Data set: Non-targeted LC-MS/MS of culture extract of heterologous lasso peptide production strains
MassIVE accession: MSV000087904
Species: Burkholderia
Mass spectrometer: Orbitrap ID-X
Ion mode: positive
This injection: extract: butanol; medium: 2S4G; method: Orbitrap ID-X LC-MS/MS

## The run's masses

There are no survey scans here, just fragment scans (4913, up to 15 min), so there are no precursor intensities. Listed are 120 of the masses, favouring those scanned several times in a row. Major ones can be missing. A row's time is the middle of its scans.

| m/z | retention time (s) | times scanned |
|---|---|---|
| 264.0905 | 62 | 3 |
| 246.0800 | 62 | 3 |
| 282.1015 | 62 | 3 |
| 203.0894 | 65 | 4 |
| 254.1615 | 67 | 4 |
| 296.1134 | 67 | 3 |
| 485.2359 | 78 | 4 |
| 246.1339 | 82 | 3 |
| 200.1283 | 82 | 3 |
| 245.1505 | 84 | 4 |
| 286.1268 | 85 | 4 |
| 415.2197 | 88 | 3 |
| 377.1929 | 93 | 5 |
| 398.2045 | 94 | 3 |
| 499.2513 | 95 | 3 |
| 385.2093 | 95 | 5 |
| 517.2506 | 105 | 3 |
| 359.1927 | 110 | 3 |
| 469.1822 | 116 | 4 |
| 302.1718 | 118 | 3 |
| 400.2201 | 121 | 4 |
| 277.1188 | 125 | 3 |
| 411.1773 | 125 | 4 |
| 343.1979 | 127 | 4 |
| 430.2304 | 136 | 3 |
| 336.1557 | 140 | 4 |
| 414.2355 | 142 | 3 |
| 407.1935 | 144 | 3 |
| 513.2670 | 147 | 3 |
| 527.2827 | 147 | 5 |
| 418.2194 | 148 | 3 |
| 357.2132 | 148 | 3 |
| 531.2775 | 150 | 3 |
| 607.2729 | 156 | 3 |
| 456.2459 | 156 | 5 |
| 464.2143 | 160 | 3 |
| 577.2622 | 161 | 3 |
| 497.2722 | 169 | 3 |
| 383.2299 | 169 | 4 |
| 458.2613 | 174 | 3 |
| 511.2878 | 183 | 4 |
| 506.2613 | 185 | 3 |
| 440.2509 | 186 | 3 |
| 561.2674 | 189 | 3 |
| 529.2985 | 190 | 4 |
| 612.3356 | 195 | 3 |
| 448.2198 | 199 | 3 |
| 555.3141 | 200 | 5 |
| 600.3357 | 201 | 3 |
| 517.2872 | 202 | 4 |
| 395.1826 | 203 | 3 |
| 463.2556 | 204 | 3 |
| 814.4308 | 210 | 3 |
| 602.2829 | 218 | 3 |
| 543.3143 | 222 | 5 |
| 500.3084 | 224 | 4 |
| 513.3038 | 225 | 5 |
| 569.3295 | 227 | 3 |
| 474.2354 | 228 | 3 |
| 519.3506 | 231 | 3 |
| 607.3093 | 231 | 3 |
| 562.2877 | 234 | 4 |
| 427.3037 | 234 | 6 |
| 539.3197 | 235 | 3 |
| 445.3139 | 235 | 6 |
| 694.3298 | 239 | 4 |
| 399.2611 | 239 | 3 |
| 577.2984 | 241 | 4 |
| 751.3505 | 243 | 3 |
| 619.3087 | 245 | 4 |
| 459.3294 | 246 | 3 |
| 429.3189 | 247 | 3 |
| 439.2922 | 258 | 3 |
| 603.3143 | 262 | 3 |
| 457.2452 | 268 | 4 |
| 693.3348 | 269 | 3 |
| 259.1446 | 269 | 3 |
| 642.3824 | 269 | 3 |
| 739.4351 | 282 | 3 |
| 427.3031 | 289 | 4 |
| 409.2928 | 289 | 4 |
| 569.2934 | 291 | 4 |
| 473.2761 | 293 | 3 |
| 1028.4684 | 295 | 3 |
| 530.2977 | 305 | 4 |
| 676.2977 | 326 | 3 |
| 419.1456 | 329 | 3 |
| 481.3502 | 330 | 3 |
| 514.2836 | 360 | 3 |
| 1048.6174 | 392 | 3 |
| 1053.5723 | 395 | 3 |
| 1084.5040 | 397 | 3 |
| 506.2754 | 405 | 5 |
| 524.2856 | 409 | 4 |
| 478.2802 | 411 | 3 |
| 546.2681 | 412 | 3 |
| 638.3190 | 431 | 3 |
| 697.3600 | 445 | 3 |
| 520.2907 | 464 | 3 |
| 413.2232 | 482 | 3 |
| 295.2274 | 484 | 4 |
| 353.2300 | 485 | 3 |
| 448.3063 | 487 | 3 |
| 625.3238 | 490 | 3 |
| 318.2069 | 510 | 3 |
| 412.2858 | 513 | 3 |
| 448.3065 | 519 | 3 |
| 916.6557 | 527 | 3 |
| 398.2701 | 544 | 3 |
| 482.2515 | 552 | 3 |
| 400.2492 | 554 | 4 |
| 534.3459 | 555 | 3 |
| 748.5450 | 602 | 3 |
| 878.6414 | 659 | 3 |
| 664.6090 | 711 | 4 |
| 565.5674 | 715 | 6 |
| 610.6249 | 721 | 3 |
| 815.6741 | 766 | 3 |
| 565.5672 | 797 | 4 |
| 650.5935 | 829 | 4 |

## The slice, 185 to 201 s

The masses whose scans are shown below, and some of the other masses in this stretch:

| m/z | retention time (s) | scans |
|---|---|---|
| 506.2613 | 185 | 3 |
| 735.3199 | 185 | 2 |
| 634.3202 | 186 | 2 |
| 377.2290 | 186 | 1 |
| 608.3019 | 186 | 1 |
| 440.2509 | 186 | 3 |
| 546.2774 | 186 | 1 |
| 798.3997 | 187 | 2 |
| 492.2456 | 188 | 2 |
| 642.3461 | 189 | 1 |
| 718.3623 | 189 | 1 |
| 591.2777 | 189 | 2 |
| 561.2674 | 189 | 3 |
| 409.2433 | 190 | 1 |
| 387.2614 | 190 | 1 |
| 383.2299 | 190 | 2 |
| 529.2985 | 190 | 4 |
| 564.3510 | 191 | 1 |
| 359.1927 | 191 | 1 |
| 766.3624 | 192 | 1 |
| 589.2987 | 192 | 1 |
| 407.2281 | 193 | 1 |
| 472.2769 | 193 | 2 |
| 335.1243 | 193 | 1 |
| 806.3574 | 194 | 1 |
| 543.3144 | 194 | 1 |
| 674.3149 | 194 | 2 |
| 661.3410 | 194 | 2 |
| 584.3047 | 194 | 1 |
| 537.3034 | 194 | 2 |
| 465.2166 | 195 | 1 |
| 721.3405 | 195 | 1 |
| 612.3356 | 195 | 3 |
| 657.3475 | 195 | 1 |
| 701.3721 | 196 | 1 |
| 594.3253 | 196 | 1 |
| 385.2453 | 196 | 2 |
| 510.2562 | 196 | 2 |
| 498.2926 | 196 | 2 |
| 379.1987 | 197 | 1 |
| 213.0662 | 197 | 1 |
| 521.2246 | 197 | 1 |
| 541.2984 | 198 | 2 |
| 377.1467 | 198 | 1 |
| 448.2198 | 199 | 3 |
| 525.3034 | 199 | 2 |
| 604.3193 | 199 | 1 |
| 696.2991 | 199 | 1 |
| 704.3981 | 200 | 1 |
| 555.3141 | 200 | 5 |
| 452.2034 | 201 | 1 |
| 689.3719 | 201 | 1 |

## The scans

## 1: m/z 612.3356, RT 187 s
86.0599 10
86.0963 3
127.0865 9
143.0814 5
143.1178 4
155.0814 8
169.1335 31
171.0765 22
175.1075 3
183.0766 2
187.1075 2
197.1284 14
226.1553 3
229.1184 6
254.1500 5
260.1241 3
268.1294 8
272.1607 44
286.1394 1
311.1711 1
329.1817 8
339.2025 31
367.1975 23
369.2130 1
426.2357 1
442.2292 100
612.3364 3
Tentative composition C27H46N7O9+.
Annotated peaks:
  86.0599 C4H8NO+
  127.0865 C6H11N2O+
  143.0814 C6H11N2O2+
  143.1178 C7H15N2O+
  155.0814 C7H11N2O2+
  169.1335 C9H17N2O+
  171.0765 C7H11N2O3+
  197.1284 C10H17N2O2+
  229.1184 C10H17N2O4+
  254.1500 C12H20N3O3+
  268.1294 C12H18N3O4+
  272.1607 C12H22N3O4+
  442.2292 C19H32N5O7+
  612.3364 precursor

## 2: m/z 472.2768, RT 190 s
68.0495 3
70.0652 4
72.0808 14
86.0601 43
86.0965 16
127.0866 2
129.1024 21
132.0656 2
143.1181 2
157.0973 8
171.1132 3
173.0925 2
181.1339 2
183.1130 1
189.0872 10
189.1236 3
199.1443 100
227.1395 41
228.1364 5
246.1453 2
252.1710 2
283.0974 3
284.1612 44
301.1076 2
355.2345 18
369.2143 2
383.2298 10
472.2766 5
C21H38N5O7+; most likely C21H37N5O7 as [M+H]+. No structure assigned. Likely class: Polypeptides.
Annotated peaks:
  70.0652 C4H8N+
  72.0808 C4H10N+
  86.0601 C4H8NO+
  86.0965 C5H12N+
  129.1024 C6H13N2O+
  157.0973 C7H13N2O2+
  189.0872 C7H13N2O4+
  199.1443 C10H19N2O2+
  227.1395 C11H19N2O3+
  284.1612 C13H22N3O4+
  355.2345 C17H31N4O4+
  383.2298 C18H31N4O5+
  472.2766 precursor

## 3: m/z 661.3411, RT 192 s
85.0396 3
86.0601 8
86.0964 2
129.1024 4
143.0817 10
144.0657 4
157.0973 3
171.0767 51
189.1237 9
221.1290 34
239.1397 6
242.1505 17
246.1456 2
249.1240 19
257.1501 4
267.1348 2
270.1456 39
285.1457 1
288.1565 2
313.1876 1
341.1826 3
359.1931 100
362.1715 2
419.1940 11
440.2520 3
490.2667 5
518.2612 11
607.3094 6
Candidate ion formulas, none certain: C28H49N6O12+ 0.10. Small ions: 171.0767 C7H11N2O3+, 143.0817 C6H11N2O2+, 86.0601 C4H8NO+.

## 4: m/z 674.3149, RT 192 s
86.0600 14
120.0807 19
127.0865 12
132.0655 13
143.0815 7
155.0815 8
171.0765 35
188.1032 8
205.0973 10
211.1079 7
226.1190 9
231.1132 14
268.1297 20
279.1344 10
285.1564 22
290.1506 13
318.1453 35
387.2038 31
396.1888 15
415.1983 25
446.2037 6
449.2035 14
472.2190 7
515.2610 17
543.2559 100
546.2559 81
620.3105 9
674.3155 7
C31H44N7O10+; most likely C31H43N7O10 as [M+H]+. No structure assigned.
Annotated peaks:
  86.0600 C4H8NO+
  120.0807 C8H10N+
  127.0865 C6H11N2O+
  132.0655 C5H10NO3+
  143.0815 C6H11N2O2+
  155.0815 C7H11N2O2+
  171.0765 C7H11N2O3+
  188.1032 C7H14N3O3+
  205.0973 C11H13N2O2+
  211.1079 C10H15N2O3+
  226.1190 C10H16N3O3+
  231.1132 C13H15N2O2+
  285.1564 C12H21N4O4+
  290.1506 C15H20N3O3+
  387.2038 C20H27N4O4+
  396.1888 C17H26N5O6+
  415.1983 C21H27N4O5+
  449.2035 C21H29N4O7+
  543.2559 C26H35N6O7+
  546.2559 C26H36N5O8+
  674.3155 precursor

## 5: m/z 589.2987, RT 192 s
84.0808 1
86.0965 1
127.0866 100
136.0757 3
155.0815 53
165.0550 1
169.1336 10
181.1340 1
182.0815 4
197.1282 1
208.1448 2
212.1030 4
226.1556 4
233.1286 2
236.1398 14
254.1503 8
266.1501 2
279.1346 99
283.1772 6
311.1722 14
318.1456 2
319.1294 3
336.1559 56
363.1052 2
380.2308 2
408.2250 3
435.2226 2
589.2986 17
C28H41N6O8+; most likely C28H40N6O8 as [M+H]+. No structure assigned.
Annotated peaks:
  127.0866 C6H11N2O+
  155.0815 C7H11N2O2+
  169.1336 C9H17N2O+
  236.1398 C12H18N3O2+
  254.1503 C12H20N3O3+
  283.1772 C13H23N4O3+
  311.1722 C14H23N4O4+
  336.1559 C16H22N3O5+
  589.2986 precursor

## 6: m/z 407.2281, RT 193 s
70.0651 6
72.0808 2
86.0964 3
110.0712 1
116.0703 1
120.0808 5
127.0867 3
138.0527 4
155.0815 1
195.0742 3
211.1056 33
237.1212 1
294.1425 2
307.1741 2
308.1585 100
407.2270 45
C18H32N4NaO5+; most likely C18H32N4O5 as [M+Na]+. No structure assigned.
Structure candidates for C18H32N4O5 [M+Na]+, most likely first:
  CCC(C)C(N)C(=O)NCC(=O)N1CCCC1C(=O)NC(C(=O)O)C(C)C (in silico): 12%
  CC(C)CC(N)C(=O)NCC(=O)N1CCCC1C(=O)NC(C(=O)O)C(C)C (in silico): 12%
  something else: 76%
Annotated peaks:
  70.0651 C4H8N+
  120.0808 C8H10N+
  138.0527 C5H9NNaO2+
  211.1056 C8H16N2NaO3+
  308.1585 C13H23N3NaO4+
  407.2270 precursor

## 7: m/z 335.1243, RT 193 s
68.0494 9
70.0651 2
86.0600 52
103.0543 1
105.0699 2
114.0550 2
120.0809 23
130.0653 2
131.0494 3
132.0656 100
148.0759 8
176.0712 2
Ion C16H19N2O6+; neutral C16H18N2O6, RDBE 9; structure open.
Annotated peaks:
  68.0494 C4H6N+
  86.0600 C4H8NO+
  120.0809 C8H10N+
  132.0656 C5H10NO3+
  148.0759 C9H10NO+

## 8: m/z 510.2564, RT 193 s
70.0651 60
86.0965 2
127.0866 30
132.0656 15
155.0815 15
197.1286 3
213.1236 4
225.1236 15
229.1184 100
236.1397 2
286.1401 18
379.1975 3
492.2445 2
C23H36N5O8+; most likely C23H35N5O8 as [M+H]+. No structure assigned.
Annotated peaks:
  70.0651 C4H8N+
  127.0866 C6H11N2O+
  132.0656 C5H10NO3+
  155.0815 C7H11N2O2+
  213.1236 C10H17N2O3+
  225.1236 C11H17N2O3+
  229.1184 C10H17N2O4+
  286.1401 C12H20N3O5+

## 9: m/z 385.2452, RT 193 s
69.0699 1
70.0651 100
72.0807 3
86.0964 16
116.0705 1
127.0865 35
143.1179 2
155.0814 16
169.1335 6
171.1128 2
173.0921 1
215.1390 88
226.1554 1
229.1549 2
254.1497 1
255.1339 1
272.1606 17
Elutes with scan 6, and together they fit one molecule, C18H32N4O5, as [M+Na]+ there and [M+H]+ here. The ion is then C18H33N4O5+.
Structure candidates for C18H32N4O5 [M+H]+, most likely first:
  CC(C)CC(N)C(=O)NCC(=O)N1CCCC1C(=O)NC(C(=O)O)C(C)C (in silico): 11%
  CCC(C)C(N)C(=O)NCC(=O)N1CCCC1C(=O)NC(C(=O)O)C(C)C (in silico): 9%
  something else: 80%
Annotated peaks:
  70.0651 C4H8N+
  86.0964 C5H12N+
  127.0865 C6H11N2O+
  155.0814 C7H11N2O2+
  169.1335 C9H17N2O+
  215.1390 C10H19N2O3+
  272.1606 C12H22N3O4+

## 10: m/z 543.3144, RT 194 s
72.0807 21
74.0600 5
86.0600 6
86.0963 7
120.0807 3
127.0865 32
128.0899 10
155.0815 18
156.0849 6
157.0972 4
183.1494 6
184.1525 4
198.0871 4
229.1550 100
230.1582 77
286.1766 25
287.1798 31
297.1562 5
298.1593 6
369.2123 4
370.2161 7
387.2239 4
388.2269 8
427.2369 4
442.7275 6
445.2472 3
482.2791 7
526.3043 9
C24H43N6O8+; most likely C24H42N6O8 as [M+H]+. No structure assigned.
Annotated peaks:
  72.0807 C4H10N+
  74.0600 C3H8NO+
  86.0600 C4H8NO+
  86.0963 C5H12N+
  127.0865 C6H11N2O+
  155.0815 C7H11N2O2+
  183.1494 C10H19N2O+
  229.1550 C11H21N2O3+
  286.1766 C13H24N3O4+
  297.1562 C13H21N4O4+

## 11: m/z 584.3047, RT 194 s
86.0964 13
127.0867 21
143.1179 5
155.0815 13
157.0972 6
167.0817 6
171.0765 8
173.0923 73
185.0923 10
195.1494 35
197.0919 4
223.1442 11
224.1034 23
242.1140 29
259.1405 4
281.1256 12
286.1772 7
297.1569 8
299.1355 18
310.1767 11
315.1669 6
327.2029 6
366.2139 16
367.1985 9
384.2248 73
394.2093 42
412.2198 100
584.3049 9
Candidate ion formulas, none certain: C25H42N7O9+ 0.09. Small ions: 173.0923 C7H13N2O3+, 171.0765 C7H11N2O3+, 167.0817 C8H11N2O2+, 157.0972 C7H13N2O2+, 155.0815 C7H11N2O2+, 127.0867 C6H11N2O+, 86.0964 C5H12N+.

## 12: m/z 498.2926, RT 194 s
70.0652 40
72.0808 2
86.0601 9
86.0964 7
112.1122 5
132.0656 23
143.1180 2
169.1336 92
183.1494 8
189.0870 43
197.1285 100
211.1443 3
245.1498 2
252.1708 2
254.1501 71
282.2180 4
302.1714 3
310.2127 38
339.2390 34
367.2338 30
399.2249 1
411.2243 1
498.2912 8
C23H40N5O7+; most likely C23H39N5O7 as [M+H]+. No structure assigned.
Annotated peaks:
  70.0652 C4H8N+
  86.0601 C4H8NO+
  86.0964 C5H12N+
  112.1122 C7H14N+
  132.0656 C5H10NO3+
  169.1336 C9H17N2O+
  183.1494 C10H19N2O+
  189.0870 C7H13N2O4+
  197.1285 C10H17N2O2+
  254.1501 C12H20N3O3+
  310.2127 C16H28N3O3+
  367.2338 C18H31N4O4+
  498.2912 precursor

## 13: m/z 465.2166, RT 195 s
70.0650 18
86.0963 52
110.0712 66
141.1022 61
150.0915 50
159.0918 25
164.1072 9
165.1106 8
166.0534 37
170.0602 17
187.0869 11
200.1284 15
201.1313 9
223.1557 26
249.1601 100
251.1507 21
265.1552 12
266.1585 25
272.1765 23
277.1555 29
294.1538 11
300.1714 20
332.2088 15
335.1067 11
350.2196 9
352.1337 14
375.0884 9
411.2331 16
C22H33N4O5S+; most likely C22H32N4O5S as [M+H]+. No structure assigned. A better scan would help confirm this.
Structure candidates for C22H32N4O5S [M+H]+, most likely first:
  CCC(C)C(N)C(=O)NC(Cc1c[nH]c2ccccc12)C(=O)NC(CCS(C)=O)C(=O)O (in silico): 16%
  something else: 84%
Annotated peaks:
  70.0650 C4H8N+
  86.0963 C5H12N+
  110.0712 C5H8N3+
  141.1022 C7H13N2O+
  150.0915 C9H12NO+
  159.0918 C10H11N2+
  164.1072 C10H14NO+
  166.0534 C5H12NO3S+
  187.0869 C11H11N2O+
  200.1284 C10H18NO3+
  201.1313 C11H21OS+
  223.1557 C11H19N4O+
  249.1601 C14H21N2O2+
  251.1507 C12H19N4O2+
  265.1552 C14H21N2O3+
  272.1765 C16H22N3O+
  277.1555 C15H21N2O3+
  300.1714 C17H22N3O2+
  332.2088 C19H28N2O3+•
  335.1067 C16H19N2O4S+
  352.1337 C16H22N3O4S+

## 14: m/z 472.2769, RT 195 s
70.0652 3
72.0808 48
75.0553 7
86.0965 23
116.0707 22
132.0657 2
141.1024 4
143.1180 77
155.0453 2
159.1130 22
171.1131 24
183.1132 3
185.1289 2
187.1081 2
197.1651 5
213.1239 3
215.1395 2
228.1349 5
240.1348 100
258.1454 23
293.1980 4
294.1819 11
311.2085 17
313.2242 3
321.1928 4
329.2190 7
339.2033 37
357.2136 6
C21H38N5O7+; most likely C21H37N5O7 as [M+H]+. No structure assigned.
Annotated peaks:
  72.0808 C4H10N+
  75.0553 C2H7N2O+
  86.0965 C5H12N+
  116.0707 C5H10NO2+
  141.1024 C7H13N2O+
  143.1180 C7H15N2O+
  159.1130 C7H15N2O2+
  171.1131 C8H15N2O2+
  197.1651 C11H21N2O+
  228.1349 C10H18N3O3+
  240.1348 C11H18N3O3+
  258.1454 C11H20N3O4+
  293.1980 C15H25N4O2+
  294.1819 C15H24N3O3+
  311.2085 C15H27N4O3+
  321.1928 C16H25N4O3+
  329.2190 C15H29N4O4+
  339.2033 C16H27N4O4+
  357.2136 C16H29N4O5+

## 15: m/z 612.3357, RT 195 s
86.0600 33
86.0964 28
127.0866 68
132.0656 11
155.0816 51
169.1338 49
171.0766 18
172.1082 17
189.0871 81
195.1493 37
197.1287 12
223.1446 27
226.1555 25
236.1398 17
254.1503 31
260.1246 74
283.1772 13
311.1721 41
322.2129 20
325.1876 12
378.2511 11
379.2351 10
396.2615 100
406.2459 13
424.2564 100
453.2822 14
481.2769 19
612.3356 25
C27H46N7O9+; most likely C27H45N7O9 as [M+H]+. No structure assigned. Likely class: Polypeptides. A better scan would help confirm this.
Annotated peaks:
  86.0600 C4H8NO+
  86.0964 C5H12N+
  127.0866 C6H11N2O+
  132.0656 C5H10NO3+
  155.0816 C7H11N2O2+
  169.1338 C9H17N2O+
  171.0766 C7H11N2O3+
  172.1082 C7H14N3O2+
  189.0871 C7H13N2O4+
  195.1493 C11H19N2O+
  197.1287 C10H17N2O2+
  223.1446 C12H19N2O2+
  226.1555 C11H20N3O2+
  236.1398 C12H18N3O2+
  254.1503 C12H20N3O3+
  283.1772 C13H23N4O3+
  311.1721 C14H23N4O4+
  322.2129 C17H28N3O3+
  325.1876 C15H25N4O4+
  378.2511 C19H32N5O3+
  379.2351 C19H31N4O4+
  396.2615 C19H34N5O4+
  406.2459 C20H32N5O4+
  424.2564 C20H34N5O5+
  481.2769 C22H37N6O6+
  612.3356 precursor

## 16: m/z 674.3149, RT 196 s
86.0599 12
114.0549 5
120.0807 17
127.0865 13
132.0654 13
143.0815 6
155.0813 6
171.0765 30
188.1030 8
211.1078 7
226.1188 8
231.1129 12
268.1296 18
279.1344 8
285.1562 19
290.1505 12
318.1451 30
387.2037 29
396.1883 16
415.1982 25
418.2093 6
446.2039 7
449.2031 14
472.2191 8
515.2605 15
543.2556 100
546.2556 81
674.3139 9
C31H44N7O10+; most likely C31H43N7O10 as [M+H]+. No structure assigned. Likely class: Polypeptides.
Annotated peaks:
  86.0599 C4H8NO+
  114.0549 C5H8NO2+
  120.0807 C8H10N+
  127.0865 C6H11N2O+
  132.0654 C5H10NO3+
  143.0815 C6H11N2O2+
  155.0813 C7H11N2O2+
  171.0765 C7H11N2O3+
  188.1030 C7H14N3O3+
  211.1078 C10H15N2O3+
  226.1188 C10H16N3O3+
  231.1129 C13H15N2O2+
  285.1562 C12H21N4O4+
  290.1505 C15H20N3O3+
  387.2037 C20H27N4O4+
  396.1883 C17H26N5O6+
  418.2093 C20H28N5O5+
  449.2031 C21H29N4O7+
  543.2556 C26H35N6O7+
  546.2556 C26H36N5O8+
  674.3139 precursor

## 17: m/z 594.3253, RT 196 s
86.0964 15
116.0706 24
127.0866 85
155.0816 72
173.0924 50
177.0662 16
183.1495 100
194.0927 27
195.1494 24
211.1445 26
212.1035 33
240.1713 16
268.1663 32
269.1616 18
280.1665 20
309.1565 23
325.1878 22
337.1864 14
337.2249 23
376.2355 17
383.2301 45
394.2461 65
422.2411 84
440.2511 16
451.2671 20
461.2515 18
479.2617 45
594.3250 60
C27H44N7O8+; most likely C27H43N7O8 as [M+H]+. No structure assigned. Likely class: Polypeptides.
Annotated peaks:
  86.0964 C5H12N+
  116.0706 C5H10NO2+
  127.0866 C6H11N2O+
  155.0816 C7H11N2O2+
  173.0924 C7H13N2O3+
  177.0662 C9H9N2O2+
  183.1495 C10H19N2O+
  194.0927 C9H12N3O2+
  195.1494 C11H19N2O+
  211.1445 C11H19N2O2+
  212.1035 C9H14N3O3+
  240.1713 C12H22N3O2+
  268.1663 C13H22N3O3+
  269.1616 C12H21N4O3+
  280.1665 C14H22N3O3+
  309.1565 C14H21N4O4+
  325.1878 C15H25N4O4+
  376.2355 C19H30N5O3+
  383.2301 C18H31N4O5+
  394.2461 C19H32N5O4+
  422.2411 C20H32N5O5+
  440.2511 C20H34N5O6+
  451.2671 C21H35N6O5+
  461.2515 C22H33N6O5+
  479.2617 C22H35N6O6+
  594.3250 precursor

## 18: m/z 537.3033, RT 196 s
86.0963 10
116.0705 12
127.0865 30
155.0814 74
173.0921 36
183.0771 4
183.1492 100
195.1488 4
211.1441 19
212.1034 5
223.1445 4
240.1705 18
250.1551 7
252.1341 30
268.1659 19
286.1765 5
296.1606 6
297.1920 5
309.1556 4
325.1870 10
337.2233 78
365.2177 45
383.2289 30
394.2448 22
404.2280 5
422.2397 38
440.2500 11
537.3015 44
[M+H]+ of C25H40N6O7; a weak lead is CCC(C)C(NC(=O)C1CCCN1C(=O)CNC(=O)C1CCCN1)C(=O)NCC(=O)N1CCCC1C(=O)O or something close to it.
Structure candidates for C25H40N6O7 [M+H]+, most likely first:
  CCC(C)C(NC(=O)C1CCCN1C(=O)CNC(=O)C1CCCN1)C(=O)NCC(=O)N1CCCC1C(=O)O: 29%
  CC(C)CC(NC(=O)C1CCCN1C(=O)CNC(=O)C1CCCN1)C(=O)NCC(=O)N1CCCC1C(=O)O (in silico): 7%
  something else: 64%
Annotated peaks:
  86.0963 C5H12N+
  116.0705 C5H10NO2+
  127.0865 C6H11N2O+
  155.0814 C7H11N2O2+
  173.0921 C7H13N2O3+
  183.0771 C8H11N2O3+
  183.1492 C10H19N2O+
  195.1488 C11H19N2O+
  211.1441 C11H19N2O2+
  212.1034 C9H14N3O3+
  240.1705 C12H22N3O2+
  250.1551 C13H20N3O2+
  252.1341 C12H18N3O3+
  268.1659 C13H22N3O3+
  286.1765 C13H24N3O4+
  296.1606 C14H22N3O4+
  309.1556 C14H21N4O4+
  325.1870 C15H25N4O4+
  365.2177 C18H29N4O4+
  383.2289 C18H31N4O5+
  394.2448 C19H32N5O4+
  404.2280 C20H30N5O4+
  422.2397 C20H32N5O5+
  440.2500 C20H34N5O6+
  537.3015 precursor

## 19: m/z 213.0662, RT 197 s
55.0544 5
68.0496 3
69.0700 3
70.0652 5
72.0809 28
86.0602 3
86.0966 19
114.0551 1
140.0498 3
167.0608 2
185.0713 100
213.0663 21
C12H9N2O2+; most likely C12H8N2O2 as [M+H]+. No structure assigned.
Annotated peaks:
  185.0713 C11H9N2O+
  213.0663 precursor

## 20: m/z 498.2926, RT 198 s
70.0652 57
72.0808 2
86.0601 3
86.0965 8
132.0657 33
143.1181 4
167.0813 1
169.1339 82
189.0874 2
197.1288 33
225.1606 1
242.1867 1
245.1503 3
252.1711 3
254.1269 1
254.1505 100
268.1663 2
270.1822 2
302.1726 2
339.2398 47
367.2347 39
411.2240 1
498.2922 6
C23H40N5O7+; most likely C23H39N5O7 as [M+H]+. No structure assigned.
Annotated peaks:
  70.0652 C4H8N+
  86.0965 C5H12N+
  132.0657 C5H10NO3+
  169.1339 C9H17N2O+
  197.1288 C10H17N2O2+
  254.1505 C12H20N3O3+
  339.2398 C17H31N4O3+
  367.2347 C18H31N4O4+
  498.2922 precursor

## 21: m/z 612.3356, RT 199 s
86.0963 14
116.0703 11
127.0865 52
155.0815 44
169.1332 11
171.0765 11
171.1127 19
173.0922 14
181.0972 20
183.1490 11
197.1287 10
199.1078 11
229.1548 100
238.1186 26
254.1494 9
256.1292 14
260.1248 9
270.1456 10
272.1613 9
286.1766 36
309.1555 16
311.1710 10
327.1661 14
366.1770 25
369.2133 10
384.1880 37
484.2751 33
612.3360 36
C27H46N7O9+; most likely C27H45N7O9 as [M+H]+. No structure assigned. Likely class: Polypeptides.
Annotated peaks:
  86.0963 C5H12N+
  116.0703 C5H10NO2+
  127.0865 C6H11N2O+
  155.0815 C7H11N2O2+
  169.1332 C9H17N2O+
  171.0765 C7H11N2O3+
  171.1127 C8H15N2O2+
  173.0922 C7H13N2O3+
  181.0972 C9H13N2O2+
  183.1490 C10H19N2O+
  197.1287 C10H17N2O2+
  199.1078 C9H15N2O3+
  229.1548 C11H21N2O3+
  238.1186 C11H16N3O3+
  254.1494 C12H20N3O3+
  256.1292 C11H18N3O4+
  384.1880 C16H26N5O6+
  484.2751 C22H38N5O7+
  612.3360 precursor

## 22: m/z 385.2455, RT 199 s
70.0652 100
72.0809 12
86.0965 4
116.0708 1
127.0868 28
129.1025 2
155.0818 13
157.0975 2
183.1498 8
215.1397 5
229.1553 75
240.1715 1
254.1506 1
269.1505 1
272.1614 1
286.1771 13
Appears at about the same time as scan 6, and together they fit one molecule, C18H32N4O5, as [M+Na]+ there and [M+H]+ here. That would make the ion C18H33N4O5+.
Structure candidates for C18H32N4O5 [M+H]+, most likely first:
  CC(C)CC(NC(=O)C1CCCN1C(=O)CNC(=O)C(N)C(C)C)C(=O)O (in silico): 4%
  CCC(C)C(NC(=O)C1CCCN1C(=O)CNC(=O)C(N)C(C)C)C(=O)O (in silico): 4%
  CCC(C)C(NC(=O)C1CCCN1C(=O)C(NC(=O)CN)C(C)C)C(=O)O (in silico): 3%
  something else: 89%
Annotated peaks:
  70.0652 C4H8N+
  72.0809 C4H10N+
  127.0868 C6H11N2O+
  155.0818 C7H11N2O2+
  183.1498 C10H19N2O+
  215.1397 C10H19N2O3+
  229.1553 C11H21N2O3+
  286.1771 C13H24N3O4+

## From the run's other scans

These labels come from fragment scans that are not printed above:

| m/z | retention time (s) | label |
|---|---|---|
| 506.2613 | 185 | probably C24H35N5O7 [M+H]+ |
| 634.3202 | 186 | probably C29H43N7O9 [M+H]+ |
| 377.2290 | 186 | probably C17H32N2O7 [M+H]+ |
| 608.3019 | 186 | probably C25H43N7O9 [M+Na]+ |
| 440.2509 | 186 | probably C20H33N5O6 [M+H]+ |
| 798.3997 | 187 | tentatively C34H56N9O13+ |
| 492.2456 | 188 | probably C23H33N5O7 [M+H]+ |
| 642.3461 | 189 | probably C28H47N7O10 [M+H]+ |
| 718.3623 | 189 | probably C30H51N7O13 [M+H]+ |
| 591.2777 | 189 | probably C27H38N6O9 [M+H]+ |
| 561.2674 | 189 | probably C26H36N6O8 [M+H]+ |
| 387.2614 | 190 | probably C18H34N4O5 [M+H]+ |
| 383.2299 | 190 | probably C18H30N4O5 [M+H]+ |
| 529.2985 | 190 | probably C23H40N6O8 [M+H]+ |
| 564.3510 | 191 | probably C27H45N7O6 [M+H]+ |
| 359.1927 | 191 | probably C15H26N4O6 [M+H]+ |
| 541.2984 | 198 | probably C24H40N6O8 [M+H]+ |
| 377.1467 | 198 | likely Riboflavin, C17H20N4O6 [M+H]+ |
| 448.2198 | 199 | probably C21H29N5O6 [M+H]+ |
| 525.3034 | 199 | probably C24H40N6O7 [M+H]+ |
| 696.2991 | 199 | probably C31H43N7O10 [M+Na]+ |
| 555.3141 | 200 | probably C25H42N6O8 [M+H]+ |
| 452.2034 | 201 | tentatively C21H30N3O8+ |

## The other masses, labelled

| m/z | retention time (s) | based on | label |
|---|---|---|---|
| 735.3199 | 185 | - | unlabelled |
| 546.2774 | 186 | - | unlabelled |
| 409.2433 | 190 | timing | probably [M+Na]+ of the molecule that gives 387.2614 (C18H34N4O5) |
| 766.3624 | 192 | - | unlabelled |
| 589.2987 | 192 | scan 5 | probably C28H40N6O8 [M+H]+ |
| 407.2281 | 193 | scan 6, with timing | probably [M+Na]+ of the molecule that gives 385.2453 (C18H32N4O5) |
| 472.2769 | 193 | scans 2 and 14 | probably C21H37N5O7 [M+H]+ |
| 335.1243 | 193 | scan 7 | C16H19N2O6+ |
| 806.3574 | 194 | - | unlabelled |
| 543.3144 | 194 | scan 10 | probably C24H42N6O8 [M+H]+ |
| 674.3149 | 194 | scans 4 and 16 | probably C31H43N7O10 [M+H]+ |
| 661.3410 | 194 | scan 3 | unlabelled |
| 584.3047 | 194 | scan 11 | unlabelled |
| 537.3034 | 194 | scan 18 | tentatively CCC(C)C(NC(=O)C1CCCN1C(=O)CNC(=O)C1CCCN1)C(=O)NCC(=O)N1CCCC1C(=O)O or an isomer, C25H40N6O7 [M+H]+ |
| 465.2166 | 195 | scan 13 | probably C22H32N4O5S [M+H]+ |
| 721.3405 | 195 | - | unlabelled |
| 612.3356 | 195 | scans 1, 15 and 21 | probably C27H45N7O9 [M+H]+ |
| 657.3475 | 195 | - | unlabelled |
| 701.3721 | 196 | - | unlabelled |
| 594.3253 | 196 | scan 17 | probably C27H43N7O8 [M+H]+ |
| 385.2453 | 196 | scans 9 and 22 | probably C18H32N4O5 [M+H]+ |
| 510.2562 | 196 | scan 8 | probably C23H35N5O8 [M+H]+ |
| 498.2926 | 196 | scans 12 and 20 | probably C23H39N5O7 [M+H]+ |
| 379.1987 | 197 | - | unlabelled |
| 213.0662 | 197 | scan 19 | probably C12H8N2O2 [M+H]+ |
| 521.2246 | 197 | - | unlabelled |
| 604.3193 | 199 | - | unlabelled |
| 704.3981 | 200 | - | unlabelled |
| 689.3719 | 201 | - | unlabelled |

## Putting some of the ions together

- At 190 s, 2 masses probably come from one molecule, C18H34N4O5: 387.2614 [M+H]+ and 409.2433 [M+Na]+.
- At 196 s, 2 masses probably come from one molecule, C18H32N4O5: 385.2453 [M+H]+ and 407.2281 [M+Na]+.